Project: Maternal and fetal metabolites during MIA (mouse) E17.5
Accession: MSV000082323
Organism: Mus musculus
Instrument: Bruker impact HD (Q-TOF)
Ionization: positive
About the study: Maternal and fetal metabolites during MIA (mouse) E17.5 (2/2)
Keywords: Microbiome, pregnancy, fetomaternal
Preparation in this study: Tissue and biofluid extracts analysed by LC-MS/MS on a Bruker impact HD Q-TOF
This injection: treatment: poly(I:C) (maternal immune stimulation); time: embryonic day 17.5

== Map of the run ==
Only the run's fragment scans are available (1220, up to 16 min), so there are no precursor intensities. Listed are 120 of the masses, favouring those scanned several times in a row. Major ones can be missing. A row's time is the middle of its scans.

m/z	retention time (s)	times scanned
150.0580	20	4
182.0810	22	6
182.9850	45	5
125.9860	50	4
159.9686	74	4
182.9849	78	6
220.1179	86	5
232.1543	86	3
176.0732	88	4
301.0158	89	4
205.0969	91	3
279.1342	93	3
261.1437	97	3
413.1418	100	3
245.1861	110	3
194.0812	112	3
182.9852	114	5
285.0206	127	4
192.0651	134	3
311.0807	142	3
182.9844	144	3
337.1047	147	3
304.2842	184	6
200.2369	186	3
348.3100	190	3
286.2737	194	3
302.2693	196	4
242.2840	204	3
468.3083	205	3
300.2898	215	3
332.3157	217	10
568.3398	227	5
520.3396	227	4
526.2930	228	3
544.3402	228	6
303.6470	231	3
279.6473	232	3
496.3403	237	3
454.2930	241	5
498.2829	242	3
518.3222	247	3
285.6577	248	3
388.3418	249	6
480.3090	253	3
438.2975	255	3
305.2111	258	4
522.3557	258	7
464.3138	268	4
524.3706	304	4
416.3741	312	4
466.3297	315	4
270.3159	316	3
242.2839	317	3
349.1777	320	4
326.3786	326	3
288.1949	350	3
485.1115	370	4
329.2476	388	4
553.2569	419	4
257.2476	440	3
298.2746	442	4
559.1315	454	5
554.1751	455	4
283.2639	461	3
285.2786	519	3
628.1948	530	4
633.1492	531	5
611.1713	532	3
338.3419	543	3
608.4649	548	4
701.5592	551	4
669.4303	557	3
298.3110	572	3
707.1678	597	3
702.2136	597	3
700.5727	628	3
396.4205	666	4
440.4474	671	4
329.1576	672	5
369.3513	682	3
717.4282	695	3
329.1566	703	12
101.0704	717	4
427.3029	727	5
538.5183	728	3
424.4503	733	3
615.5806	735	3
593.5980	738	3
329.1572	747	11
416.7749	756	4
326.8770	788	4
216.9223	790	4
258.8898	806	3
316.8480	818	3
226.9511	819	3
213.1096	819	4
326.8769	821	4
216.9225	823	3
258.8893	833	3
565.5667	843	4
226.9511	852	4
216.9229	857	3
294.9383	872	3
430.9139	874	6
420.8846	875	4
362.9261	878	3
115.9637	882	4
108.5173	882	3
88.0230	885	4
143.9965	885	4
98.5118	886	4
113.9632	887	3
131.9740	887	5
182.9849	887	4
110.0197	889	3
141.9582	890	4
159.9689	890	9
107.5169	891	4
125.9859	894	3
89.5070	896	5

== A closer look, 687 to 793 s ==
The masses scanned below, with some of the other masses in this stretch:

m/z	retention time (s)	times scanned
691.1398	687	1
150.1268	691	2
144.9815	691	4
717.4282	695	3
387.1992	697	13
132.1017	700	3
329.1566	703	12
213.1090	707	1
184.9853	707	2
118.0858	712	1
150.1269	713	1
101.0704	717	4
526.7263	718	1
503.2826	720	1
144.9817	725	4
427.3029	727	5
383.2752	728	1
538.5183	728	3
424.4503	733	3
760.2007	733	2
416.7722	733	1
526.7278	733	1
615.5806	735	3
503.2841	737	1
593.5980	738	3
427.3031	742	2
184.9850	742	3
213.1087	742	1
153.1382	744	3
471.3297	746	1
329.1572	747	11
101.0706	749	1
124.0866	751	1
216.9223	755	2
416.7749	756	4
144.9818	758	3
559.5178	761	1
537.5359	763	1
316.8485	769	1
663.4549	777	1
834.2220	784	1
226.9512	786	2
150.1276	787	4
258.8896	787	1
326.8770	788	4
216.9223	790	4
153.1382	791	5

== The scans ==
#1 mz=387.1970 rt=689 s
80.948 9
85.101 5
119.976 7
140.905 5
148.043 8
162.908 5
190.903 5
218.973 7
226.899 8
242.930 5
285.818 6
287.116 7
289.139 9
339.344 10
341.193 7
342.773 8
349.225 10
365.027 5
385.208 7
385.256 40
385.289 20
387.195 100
Precursor loses CH2O2 to 341.193. Small ions: 85.101 C6H13+.

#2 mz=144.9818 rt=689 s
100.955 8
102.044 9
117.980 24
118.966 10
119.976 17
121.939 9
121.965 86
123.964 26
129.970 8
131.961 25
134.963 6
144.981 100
Likely inorganic or metal-containing ion. Estimated probability 0.80.

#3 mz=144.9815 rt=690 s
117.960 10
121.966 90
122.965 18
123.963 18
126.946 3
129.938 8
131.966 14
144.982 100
Likely inorganic or metal-containing ion. Estimated probability 0.80.

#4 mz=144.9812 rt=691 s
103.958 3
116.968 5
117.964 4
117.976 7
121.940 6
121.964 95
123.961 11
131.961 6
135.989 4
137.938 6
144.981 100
Likely inorganic or metal-containing ion. Estimated probability 0.80.

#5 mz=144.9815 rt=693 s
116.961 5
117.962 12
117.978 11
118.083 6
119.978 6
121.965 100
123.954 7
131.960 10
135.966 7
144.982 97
Likely inorganic or metal-containing ion. Estimated probability 0.80.

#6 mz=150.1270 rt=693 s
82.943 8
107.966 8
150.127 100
Tentative composition C10H16N+. A better scan would help confirm this.

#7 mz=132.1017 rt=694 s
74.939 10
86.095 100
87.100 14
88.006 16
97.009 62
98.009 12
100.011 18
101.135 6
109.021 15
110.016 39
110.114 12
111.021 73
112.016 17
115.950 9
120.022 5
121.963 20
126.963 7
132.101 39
The ion is C6H14NO2+. A better scan would help confirm this. Some main peaks are unassigned, so the spectrum may be mixed.

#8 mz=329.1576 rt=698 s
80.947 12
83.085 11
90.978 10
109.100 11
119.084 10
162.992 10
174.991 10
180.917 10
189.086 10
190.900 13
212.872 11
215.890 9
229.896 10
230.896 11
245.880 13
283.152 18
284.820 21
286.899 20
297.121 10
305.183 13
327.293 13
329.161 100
Precursor loses CH2O2 to 283.152. Small ions: 83.085 C6H11+.

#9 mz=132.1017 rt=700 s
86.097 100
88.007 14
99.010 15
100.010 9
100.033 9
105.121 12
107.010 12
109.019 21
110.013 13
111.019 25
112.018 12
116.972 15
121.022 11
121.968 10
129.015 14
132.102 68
C6H14NO2+; most likely C6H13NO2 as [M+H]+. No structure assigned.

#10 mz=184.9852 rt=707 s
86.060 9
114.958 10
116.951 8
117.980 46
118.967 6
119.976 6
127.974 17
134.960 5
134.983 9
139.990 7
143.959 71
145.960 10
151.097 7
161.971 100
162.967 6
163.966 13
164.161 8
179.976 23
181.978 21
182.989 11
Likely inorganic or metal-containing ion. Estimated probability 0.80.

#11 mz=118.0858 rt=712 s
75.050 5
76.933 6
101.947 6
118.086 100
Tentative composition C5H12NO2+.

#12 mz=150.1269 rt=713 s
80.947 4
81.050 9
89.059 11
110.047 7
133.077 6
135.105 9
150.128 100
Tentative composition C10H16N+. A better scan would help confirm this.

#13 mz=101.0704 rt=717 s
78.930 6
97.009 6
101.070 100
Tentative composition C4H9N2O+.

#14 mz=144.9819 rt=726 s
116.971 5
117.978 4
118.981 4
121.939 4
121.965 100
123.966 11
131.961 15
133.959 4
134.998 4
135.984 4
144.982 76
Likely inorganic or metal-containing ion. Estimated probability 0.80.

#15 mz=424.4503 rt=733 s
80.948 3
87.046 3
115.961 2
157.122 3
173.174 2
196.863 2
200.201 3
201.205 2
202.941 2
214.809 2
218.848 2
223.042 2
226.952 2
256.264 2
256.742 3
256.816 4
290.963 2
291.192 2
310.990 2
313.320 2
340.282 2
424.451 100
Tentative composition C28H58NO+. A better scan would help confirm this.

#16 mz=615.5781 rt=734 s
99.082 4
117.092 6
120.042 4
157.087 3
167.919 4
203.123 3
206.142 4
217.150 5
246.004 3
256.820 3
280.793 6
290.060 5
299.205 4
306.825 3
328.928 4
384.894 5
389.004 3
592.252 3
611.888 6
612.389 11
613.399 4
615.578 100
The ion is C38H76N2NaO2+. Another ion of the same compound would help confirm this.

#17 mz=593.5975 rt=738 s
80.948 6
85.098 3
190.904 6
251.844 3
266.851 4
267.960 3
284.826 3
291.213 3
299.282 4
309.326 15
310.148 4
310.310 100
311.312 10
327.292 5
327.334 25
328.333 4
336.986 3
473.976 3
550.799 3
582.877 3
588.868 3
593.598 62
Tentative composition C38H77N2O2+. A better scan would help confirm this. Estimated probability 0.79.
Assigned peaks: 309.326 C20H41N2+ | 310.310 C20H40NO+ | 593.598 C38H77N2O2+ (precursor)
Structure candidates for C38H76N2O2 [M+H]+, most likely first: CCCCCCCCCCCCCCCCCC(=O)NCCNC(=O)CCCCCCCCCCCCCCCCC (28%) | CC(C)CCCCCCCCCCCCCCC(=O)NCCNC(=O)CCCCCCCCCCCCCCC(C)C (10%) | not listed (62%)

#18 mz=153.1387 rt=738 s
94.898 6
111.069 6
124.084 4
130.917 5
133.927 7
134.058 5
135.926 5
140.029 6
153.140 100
Tentative composition C9H17N2+. A better scan would help confirm this.

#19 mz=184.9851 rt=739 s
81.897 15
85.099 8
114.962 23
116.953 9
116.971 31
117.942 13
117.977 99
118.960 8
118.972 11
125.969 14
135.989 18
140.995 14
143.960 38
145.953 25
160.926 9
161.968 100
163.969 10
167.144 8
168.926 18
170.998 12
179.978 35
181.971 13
Likely inorganic or metal-containing ion. Estimated probability 0.80.

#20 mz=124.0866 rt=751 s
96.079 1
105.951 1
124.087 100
Tentative composition C6H10N3+. A better scan would help confirm this.

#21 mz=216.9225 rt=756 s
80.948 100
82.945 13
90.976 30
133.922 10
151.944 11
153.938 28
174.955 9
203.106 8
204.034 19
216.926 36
Likely salt cluster ion: C2H2O4ClNa4+. Estimated probability 0.97.

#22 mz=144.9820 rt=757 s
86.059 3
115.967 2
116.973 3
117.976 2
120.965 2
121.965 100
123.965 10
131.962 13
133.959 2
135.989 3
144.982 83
Likely inorganic or metal-containing ion. Estimated probability 0.80.

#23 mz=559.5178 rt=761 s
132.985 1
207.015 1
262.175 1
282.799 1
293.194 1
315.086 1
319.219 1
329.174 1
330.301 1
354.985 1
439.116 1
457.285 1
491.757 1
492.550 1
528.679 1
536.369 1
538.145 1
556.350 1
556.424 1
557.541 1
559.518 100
The ion is C34H68N2NaO2+. Another ion of the same compound would help confirm this.

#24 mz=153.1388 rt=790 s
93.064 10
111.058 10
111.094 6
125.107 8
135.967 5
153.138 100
The ion is C9H17N2+.

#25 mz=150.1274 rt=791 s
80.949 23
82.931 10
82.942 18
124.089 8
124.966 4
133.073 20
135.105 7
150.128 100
Tentative composition C10H16N+. A better scan would help confirm this.

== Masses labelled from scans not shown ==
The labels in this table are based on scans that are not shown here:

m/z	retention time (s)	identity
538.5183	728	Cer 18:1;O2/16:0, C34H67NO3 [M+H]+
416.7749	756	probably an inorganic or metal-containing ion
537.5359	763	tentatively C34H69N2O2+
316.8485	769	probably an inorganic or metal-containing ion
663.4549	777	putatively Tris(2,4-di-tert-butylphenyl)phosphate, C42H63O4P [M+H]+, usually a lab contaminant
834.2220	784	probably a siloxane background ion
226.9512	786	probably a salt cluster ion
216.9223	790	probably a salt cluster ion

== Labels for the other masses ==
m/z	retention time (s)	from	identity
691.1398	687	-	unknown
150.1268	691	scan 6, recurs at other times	tentatively C10H16N+ (perhaps background, or a peak's tail)
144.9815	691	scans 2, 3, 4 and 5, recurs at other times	probably an inorganic or metal-containing ion (perhaps background, or a peak's tail)
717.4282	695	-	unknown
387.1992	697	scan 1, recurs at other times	unknown (perhaps background, or a peak's tail)
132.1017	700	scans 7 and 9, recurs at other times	probably C6H13NO2 [M+H]+ (perhaps background, or a peak's tail)
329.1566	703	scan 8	unknown
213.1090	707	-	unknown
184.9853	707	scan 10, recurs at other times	probably an inorganic or metal-containing ion (perhaps background, or a peak's tail)
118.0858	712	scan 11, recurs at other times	tentatively C5H12NO2+ (perhaps background, or a peak's tail)
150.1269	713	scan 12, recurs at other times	tentatively C10H16N+ (perhaps background, or a peak's tail)
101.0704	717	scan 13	tentatively C4H9N2O+
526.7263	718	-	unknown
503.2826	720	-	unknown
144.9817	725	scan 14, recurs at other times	probably an inorganic or metal-containing ion (perhaps background, or a peak's tail)
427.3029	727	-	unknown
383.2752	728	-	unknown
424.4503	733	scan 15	tentatively C28H58NO+
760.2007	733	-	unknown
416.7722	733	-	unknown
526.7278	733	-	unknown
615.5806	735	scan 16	probably C38H76N2NaO2+
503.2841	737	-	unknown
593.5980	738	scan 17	tentatively C38H77N2O2+
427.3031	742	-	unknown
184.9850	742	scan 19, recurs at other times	probably an inorganic or metal-containing ion (perhaps background, or a peak's tail)
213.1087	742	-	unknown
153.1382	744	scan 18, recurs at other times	tentatively C9H17N2+ (perhaps background, or a peak's tail)
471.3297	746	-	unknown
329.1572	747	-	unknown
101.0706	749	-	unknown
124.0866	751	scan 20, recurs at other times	tentatively C6H10N3+ (perhaps background, or a peak's tail)
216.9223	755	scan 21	probably a salt cluster ion
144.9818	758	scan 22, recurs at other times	probably an inorganic or metal-containing ion (perhaps background, or a peak's tail)
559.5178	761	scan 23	probably C34H68N2NaO2+
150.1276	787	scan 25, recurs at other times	tentatively C10H16N+ (perhaps background, or a peak's tail)
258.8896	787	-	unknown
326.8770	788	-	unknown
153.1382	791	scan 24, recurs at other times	probably C9H17N2+ (perhaps background, or a peak's tail)